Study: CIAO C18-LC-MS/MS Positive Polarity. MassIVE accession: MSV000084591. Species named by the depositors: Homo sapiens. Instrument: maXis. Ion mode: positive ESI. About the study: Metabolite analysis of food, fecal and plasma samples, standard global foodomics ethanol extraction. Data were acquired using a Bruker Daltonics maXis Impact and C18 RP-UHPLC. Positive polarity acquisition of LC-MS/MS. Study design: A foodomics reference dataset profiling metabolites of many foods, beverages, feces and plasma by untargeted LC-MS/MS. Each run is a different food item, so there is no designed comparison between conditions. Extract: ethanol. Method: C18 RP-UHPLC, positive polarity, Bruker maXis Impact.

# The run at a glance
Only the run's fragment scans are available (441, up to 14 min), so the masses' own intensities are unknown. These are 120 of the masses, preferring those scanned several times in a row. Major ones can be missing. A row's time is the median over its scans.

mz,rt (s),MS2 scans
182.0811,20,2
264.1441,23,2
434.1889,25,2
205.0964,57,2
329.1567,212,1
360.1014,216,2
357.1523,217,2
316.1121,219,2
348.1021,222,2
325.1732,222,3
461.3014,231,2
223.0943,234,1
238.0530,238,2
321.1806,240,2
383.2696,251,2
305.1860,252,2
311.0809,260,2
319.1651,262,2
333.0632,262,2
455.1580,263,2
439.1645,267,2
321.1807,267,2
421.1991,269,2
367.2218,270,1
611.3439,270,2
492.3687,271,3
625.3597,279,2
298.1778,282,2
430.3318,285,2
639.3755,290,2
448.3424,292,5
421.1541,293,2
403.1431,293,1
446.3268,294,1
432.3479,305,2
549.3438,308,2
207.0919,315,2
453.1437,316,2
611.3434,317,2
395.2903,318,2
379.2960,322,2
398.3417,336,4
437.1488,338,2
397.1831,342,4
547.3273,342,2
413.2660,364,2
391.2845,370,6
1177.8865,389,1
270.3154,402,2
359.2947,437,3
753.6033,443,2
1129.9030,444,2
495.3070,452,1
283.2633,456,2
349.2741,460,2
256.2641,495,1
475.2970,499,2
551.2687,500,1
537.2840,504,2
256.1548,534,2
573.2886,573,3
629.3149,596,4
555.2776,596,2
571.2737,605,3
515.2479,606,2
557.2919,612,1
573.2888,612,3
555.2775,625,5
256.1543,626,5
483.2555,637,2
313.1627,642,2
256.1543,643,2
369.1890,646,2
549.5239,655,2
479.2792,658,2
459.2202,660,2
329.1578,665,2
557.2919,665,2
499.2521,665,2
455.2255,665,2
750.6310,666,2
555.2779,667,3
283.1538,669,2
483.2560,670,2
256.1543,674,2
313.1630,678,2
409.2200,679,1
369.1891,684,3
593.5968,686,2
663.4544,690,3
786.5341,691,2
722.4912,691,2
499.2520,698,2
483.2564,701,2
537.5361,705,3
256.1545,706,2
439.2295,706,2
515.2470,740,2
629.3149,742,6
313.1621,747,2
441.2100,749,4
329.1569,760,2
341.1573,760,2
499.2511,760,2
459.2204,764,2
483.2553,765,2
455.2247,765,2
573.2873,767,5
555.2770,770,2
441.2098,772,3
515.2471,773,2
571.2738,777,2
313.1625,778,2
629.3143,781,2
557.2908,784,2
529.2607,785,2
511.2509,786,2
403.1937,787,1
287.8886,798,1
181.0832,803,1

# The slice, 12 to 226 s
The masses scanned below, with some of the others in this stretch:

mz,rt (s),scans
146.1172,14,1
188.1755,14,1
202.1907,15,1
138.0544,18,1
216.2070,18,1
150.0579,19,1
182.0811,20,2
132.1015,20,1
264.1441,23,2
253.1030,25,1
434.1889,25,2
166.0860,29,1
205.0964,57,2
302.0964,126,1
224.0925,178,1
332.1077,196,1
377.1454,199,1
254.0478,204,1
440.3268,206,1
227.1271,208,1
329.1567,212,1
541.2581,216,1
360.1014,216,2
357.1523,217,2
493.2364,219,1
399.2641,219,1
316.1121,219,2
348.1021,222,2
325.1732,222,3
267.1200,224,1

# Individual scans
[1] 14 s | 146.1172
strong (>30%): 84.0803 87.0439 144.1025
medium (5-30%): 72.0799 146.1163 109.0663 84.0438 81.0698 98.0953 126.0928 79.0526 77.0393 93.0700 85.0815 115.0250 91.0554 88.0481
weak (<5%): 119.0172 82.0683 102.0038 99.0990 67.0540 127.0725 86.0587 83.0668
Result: Ion formula C7H16NO2+; adduct and structure open. A better scan would help confirm this.
Fragment ions:
  67.0540: C5H7+
  72.0799: C4H10N+ loss of C3H6O2
  77.0393: C6H5+
  81.0698: C6H9+
  84.0438: C4H6NO+
  84.0803: C5H10N+ loss of C2H6O2
  87.0439: C4H7O2+ loss of C3H9N
  93.0700: C7H9+ loss of 2 H2O + NH3
  98.0953: C6H12N+ loss of CH4O2
  146.1163: C7H16NO2+ precursor

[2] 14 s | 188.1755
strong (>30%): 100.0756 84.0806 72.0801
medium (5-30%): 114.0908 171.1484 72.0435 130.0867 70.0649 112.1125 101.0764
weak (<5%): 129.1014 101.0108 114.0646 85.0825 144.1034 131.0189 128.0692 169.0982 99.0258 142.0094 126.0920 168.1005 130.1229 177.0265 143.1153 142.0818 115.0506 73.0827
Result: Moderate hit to N1-Acetylspermidine, CC(=O)NCCCNCCCCN; C9H21N3O as [M+H]+. The formula is firmer than the structure. (Organic acids and derivatives / Carboximidic acids and derivatives).
Fragment ions:
  70.0649: C4H8N+
  72.0435: C3H6NO+
  72.0801: C4H10N+
  84.0806: C5H10N+
  100.0756: C5H10NO+ loss of C4H12N2
  112.1125: C7H14N+ loss of C2H8N2O
  114.0908: C6H12NO+ loss of C3H10N2
  129.1014: C6H13N2O+ loss of C3H9N
  171.1484: C9H19N2O+ loss of NH3

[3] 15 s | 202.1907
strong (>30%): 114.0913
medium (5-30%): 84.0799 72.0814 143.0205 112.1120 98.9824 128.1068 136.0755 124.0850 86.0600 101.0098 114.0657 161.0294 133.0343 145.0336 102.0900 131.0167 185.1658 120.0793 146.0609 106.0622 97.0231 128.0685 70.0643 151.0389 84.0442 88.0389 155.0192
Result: C10H24N3O+; most likely C10H23N3O as [M+H]+. No structure assigned. A better scan would help confirm this.
Fragment ions:
  70.0643: C4H8N+
  72.0814: C4H10N+
  84.0442: C4H6NO+
  84.0799: C5H10N+
  86.0600: C4H8NO+
  112.1120: C7H14N+ loss of C3H10N2O
  114.0913: C6H12NO+ loss of C4H12N2
  128.1068: C7H14NO+ loss of C3H10N2
Chance of each structure for C10H23N3O [M+H]+:
  0.17 N-[4-(4-aminobutylamino)butyl]acetamide, CC(=O)NCCCCNCCCCN
  0.03 N-[3-(4-aminobutylamino)propyl]propanamide, CCC(=O)NCCCNCCCCN (in silico)
  0.03 CCC(=O)NCCCCNCCCN (in silico)
  0.77 other

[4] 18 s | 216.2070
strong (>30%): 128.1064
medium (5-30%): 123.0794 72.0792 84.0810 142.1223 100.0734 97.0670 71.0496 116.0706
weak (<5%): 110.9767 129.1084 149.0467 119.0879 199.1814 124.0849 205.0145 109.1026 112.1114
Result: C11H26N3O+; most likely C11H25N3O as [M+H]+. No structure assigned. A better scan would help confirm this.
Fragment ions:
  71.0496: C4H7O+
  84.0810: C5H10N+
  128.1064: C7H14NO+ loss of C4H12N2
  142.1223: C8H16NO+ loss of C3H10N2

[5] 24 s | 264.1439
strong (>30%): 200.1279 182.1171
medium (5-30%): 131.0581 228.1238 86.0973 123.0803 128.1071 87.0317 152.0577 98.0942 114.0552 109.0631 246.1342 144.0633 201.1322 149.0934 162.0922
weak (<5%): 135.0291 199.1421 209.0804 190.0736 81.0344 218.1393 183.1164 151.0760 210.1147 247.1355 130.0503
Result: C11H22NO6+; most likely C11H21NO6 as [M+H]+. No structure assigned. Class: Carboxylic acids and derivatives.
Fragment ions:
  114.0552: C5H8NO2+
  128.1071: C7H14NO+
  135.0291: C4H7O5+
  182.1171: C10H16NO2+
  200.1279: C10H18NO3+ loss of CH2O2 + H2O
Chance of each structure for C11H21NO6 [M+H]+:
  0.19 CC(C)CC(NCC(=O)C(O)C(O)CO)C(=O)O
  0.16 CC(C)CC(NCC1(O)OCC(O)C1O)C(=O)O (in silico)
  0.65 other

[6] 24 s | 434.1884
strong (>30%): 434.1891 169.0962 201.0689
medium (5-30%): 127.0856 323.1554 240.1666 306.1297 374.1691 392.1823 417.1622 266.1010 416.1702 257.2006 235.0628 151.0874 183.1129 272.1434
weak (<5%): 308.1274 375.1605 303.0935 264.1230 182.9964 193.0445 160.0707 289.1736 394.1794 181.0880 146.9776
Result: C17H32N5O4S2+; most likely C17H31N5O4S2 as [M+H]+. No structure assigned. A better scan would help confirm this.
Fragment ions:
  127.0856: C6H11N2O+
  160.0707: C5H10N3O3+
  169.0962: C8H13N2O2+
  182.9964: C5H3N4O2S+
  183.1129: C9H15N2O2+
  235.0628: C15H9NO2+•
  240.1666: C7H22N5O4+
  264.1230: C14H18NO4+
  303.0935: C11H19N4O2S2+
  306.1297: C12H24N3O2S2+
  323.1554: C12H27N4O2S2+
  417.1622: C17H29N4O4S2+ loss of NH3
  434.1891: C17H32N5O4S2+ precursor

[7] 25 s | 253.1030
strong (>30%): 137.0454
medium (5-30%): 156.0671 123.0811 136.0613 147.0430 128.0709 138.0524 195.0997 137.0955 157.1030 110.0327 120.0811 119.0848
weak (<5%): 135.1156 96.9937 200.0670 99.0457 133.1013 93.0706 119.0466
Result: Fragments with one fitting formula: 137.0955 C9H13O+, 136.0613 C5H6N5+.

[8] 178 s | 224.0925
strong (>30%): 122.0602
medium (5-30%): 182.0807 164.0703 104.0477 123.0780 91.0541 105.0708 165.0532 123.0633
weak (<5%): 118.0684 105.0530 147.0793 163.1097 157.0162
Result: C11H14NO4+; most likely C11H13NO4 as [M+H]+. No structure assigned.
Fragment ions:
  91.0541: C7H7+
  122.0602: C7H8NO+
  147.0793: C10H11O+ loss of CH3NO3
  164.0703: C9H10NO2+ loss of C2H4O2
  182.0807: C9H12NO3+ loss of C2H2O

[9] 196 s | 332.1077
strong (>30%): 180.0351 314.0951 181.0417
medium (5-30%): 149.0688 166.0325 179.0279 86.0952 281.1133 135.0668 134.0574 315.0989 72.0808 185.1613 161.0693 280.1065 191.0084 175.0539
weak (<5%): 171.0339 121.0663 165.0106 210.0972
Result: C16H18N3O3S+; most likely C16H17N3O3S as [M+H]+. No structure assigned. Class: Benzimidazoles.
Fragment ions:
  72.0808: C4H10N+
  135.0668: C8H9NO+•
  165.0106: C7H5N2OS+
  166.0325: C8H8NOS+
  179.0279: C8H7N2OS+
  180.0351: C8H8N2OS+•
  181.0417: C8H9N2OS+
  280.1065: C16H14N3O2+
  314.0951: C16H16N3O2S+ loss of H2O
Chance of each structure for C16H17N3O3S [M+H]+:
  0.16 COc1ccc2nc(SCc3[nH]cc(C)c(=O)c3CO)[nH]c2c1 (in silico)
  0.05 COc1ccc2nc(S(=O)Cc3[nH]cc(C)c(=O)c3C)[nH]c2c1
  0.79 other

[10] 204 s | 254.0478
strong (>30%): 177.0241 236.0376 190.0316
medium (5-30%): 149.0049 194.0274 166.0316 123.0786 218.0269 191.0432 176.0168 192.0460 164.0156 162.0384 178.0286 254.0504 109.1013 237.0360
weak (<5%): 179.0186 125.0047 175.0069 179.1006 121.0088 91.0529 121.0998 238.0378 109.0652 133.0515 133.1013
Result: Ranked ion formulas (unconfirmed): C11H12NO4S+, score 0.89. If right, neutral C11H11NO4S, [M+H]+. If C11H12NO4S+: fragment formulas: 236.0376 C11H10NO3S+, 218.0269 C11H8NO2S+, 194.0274 C9H8NO2S+, 190.0316 C10H8NOS+, 176.0168 C9H6NOS+, 166.0316 C8H8NOS+, 164.0156 C8H6NOS+, 149.0049 C8H5OS+, 125.0047 C6H5OS+. Precursor loses H2O to 236.0376, 2 H2O to 218.0269, C2H4O2 to 194.0274, CH2O2 + H2O to 190.0316.

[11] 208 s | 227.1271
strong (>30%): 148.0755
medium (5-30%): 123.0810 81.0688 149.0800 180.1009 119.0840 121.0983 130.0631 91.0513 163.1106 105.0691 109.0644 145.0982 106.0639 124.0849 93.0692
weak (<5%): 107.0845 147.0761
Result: Ion formula C12H19O4+; adduct and structure open. A better scan would help confirm this. Much of the strong signal is not assigned to this ion.

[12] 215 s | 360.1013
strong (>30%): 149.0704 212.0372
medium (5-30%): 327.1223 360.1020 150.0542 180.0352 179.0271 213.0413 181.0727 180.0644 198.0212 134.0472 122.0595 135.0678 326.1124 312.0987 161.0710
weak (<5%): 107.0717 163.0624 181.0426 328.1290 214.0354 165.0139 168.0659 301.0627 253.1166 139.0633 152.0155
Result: Tentative: Omeprazole sulfide 5-carboxylic acid (C17H17N3O4S, [M+H]+), O(C)c1ccc2[nH]c(SCc3ncc(C(=O)O)c(OC)c3C)nc2c1, or a close isomer.
Fragment ions:
  122.0595: C7H8NO+
  149.0704: C8H9N2O+
  150.0542: C8H8NO2+
  161.0710: C9H9N2O+
  180.0352: C8H8N2OS+•
  180.0644: C9H10NO3+
  212.0372: C9H10NO3S+
  326.1124: C17H16N3O4+ loss of H2S
  360.1020: C17H18N3O4S+ precursor

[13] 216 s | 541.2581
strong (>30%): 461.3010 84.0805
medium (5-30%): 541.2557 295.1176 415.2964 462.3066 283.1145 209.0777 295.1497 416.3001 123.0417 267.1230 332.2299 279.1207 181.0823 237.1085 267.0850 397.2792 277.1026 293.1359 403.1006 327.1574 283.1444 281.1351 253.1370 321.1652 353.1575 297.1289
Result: Precursor loses SO3 to 461.3010. Fragments with one fitting formula: 84.0805 C5H10N+.

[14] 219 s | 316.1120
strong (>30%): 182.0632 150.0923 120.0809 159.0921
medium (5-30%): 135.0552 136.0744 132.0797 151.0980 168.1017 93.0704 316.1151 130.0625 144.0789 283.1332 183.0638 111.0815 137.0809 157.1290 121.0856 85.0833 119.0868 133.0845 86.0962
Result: [M+H]+ of C16H17N3O2S, probably Omeprazole 4-desmethylthioether, COc1ccc2nc(SCc3[nH]cc(C)c(=O)c3C)[nH]c2c1. Class: Benzimidazoles. A better scan would help confirm this.
Fragment ions:
  86.0962: C5H12N+
  93.0704: C7H9+
  120.0809: C8H10N+
  132.0797: C9H10N+
  135.0552: C7H7N2O+
  136.0744: C8H10NO+ (*Cc1[nH]cc(C)c(=O)c1C)
  159.0921: C10H11N2+
  168.1017: C9H14NO2+
  182.0632: C9H12NOS+
Chance of each structure for C16H17N3O2S [M+H]+:
  0.86 Omeprazole 4-desmethylthioether, COc1ccc2nc(SCc3[nH]cc(C)c(=O)c3C)[nH]c2c1
  0.14 other

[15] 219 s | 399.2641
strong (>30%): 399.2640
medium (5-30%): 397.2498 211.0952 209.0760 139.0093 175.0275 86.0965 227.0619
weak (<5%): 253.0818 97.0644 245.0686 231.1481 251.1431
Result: Ion formula probably C24H35N2O3+. A better scan would help confirm this.

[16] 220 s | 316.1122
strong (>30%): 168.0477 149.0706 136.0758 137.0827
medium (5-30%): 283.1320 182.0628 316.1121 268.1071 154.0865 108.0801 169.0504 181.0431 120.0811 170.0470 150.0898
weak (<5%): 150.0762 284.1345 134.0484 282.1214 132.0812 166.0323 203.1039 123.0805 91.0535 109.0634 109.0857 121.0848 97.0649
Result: C16H17N3O2S, [M+H]+: Omeprazole 4-desmethylthioether or an isomer (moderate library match). COc1ccc2[nH]c(SCc3[nH]cc(C)c(=O)c3C)nc2c1. Belongs to Organoheterocyclic compounds / Benzimidazoles.
Fragment ions:
  91.0535: C7H7+
  108.0801: C7H10N+
  136.0758: C8H10NO+
  137.0827: C8H11NO+•
  149.0706: C8H9N2O+
  166.0323: C8H8NOS+
  168.0477: C8H10NOS+
  181.0431: C8H9N2OS+
  268.1071: C15H14N3O2+ loss of CH4S
  316.1121: C16H18N3O2S+ precursor

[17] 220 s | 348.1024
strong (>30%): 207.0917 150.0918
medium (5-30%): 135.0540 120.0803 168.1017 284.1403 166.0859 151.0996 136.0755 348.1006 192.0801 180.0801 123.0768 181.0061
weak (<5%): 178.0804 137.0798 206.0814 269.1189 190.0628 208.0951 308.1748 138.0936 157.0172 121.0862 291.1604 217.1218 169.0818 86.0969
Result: Ion formula probably C16H18N3O4S+. A better scan would help confirm this.
Fragment ions:
  120.0803: C8H10N+
  135.0540: C7H7N2O+
  136.0755: C8H10NO+
  150.0918: C9H12NO+
  151.0996: C9H13NO+•
  166.0859: C9H12NO2+
  168.1017: C9H14NO2+
  181.0061: C7H5N2O2S+
  206.0814: C11H12NO3+
  207.0917: C14H11N2+
  348.1006: C16H18N3O4S+ precursor
Chance of each structure for C16H17N3O4S [M+H]+:
  0.41 COc1c(C)cnc(CS(=O)(=O)c2nc3ccc(O)cc3[nH]2)c1C
  0.59 other

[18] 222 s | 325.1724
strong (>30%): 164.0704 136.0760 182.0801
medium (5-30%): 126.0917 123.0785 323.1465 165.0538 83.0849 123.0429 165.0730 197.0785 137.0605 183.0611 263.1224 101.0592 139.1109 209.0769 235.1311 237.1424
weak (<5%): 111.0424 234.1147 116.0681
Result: Fragments with one fitting formula: 101.0592 C5H9O2+, 83.0849 C6H11+.

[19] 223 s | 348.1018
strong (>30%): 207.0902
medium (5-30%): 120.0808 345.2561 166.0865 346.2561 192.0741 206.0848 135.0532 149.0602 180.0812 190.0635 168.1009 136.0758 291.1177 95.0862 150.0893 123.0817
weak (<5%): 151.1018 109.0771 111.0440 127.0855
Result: Tentatively COc1c(C)cnc(CS(=O)(=O)c2nc3ccc(O)cc3[nH]2)c1C (C16H17N3O4S, [M+H]+). A better scan would help confirm this.
Fragment ions:
  95.0862: C7H11+
  111.0440: C6H7O2+
  120.0808: C8H10N+
  127.0855: C6H11N2O+
  136.0758: C8H10NO+
  149.0602: C9H9O2+
  166.0865: C9H12NO2+
  168.1009: C9H14NO2+
  190.0635: C6H12N3O2S+
  207.0902: C14H11N2+
Chance of each structure for C16H17N3O4S [M+H]+:
  0.63 COc1c(C)cnc(CS(=O)(=O)c2nc3ccc(O)cc3[nH]2)c1C
  0.37 other

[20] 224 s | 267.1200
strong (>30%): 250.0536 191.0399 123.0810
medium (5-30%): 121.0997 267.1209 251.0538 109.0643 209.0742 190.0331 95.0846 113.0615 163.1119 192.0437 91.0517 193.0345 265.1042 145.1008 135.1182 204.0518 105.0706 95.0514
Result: Ion formula probably C12H20NaO5+. This spectrum alone may not be enough to confirm it. Much of the strong signal is not assigned to this ion.

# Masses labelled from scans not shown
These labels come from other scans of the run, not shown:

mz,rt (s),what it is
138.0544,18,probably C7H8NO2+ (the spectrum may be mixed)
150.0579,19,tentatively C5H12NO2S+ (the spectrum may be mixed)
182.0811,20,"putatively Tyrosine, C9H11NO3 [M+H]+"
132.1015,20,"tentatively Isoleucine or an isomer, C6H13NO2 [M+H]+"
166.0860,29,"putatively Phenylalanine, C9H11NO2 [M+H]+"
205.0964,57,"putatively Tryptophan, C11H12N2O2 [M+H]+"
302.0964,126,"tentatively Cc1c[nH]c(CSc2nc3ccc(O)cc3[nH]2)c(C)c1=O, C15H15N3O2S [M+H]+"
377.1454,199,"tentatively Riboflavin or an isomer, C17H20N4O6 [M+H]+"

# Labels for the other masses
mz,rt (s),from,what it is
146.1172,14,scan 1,probably C7H16NO2+
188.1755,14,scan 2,"tentatively N1-Acetylspermidine or an isomer, C9H21N3O [M+H]+"
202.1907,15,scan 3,probably C10H23N3O [M+H]+
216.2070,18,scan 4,probably C11H25N3O [M+H]+
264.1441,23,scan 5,probably C11H21NO6 [M+H]+
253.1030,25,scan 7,no label
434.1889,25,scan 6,probably C17H31N5O4S2 [M+H]+
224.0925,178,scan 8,probably C11H13NO4 [M+H]+
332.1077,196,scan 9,probably C16H17N3O3S [M+H]+
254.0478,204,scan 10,no label
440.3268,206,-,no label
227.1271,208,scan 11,probably C12H19O4+ (the spectrum may be mixed)
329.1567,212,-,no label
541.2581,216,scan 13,no label
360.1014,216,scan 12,"tentatively Omeprazole sulfide 5-carboxylic acid or an isomer, C17H17N3O4S [M+H]+"
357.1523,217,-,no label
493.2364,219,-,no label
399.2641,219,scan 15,tentatively C24H35N2O3+
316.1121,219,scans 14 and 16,"likely Omeprazole 4-desmethylthioether, C16H17N3O2S [M+H]+"
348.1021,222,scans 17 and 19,"tentatively COc1c(C)cnc(CS(=O)(=O)c2nc3ccc(O)cc3[nH]2)c1C, C16H17N3O4S [M+H]+"
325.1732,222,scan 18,no label
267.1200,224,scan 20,tentatively C12H20NaO5+ (the spectrum may be mixed)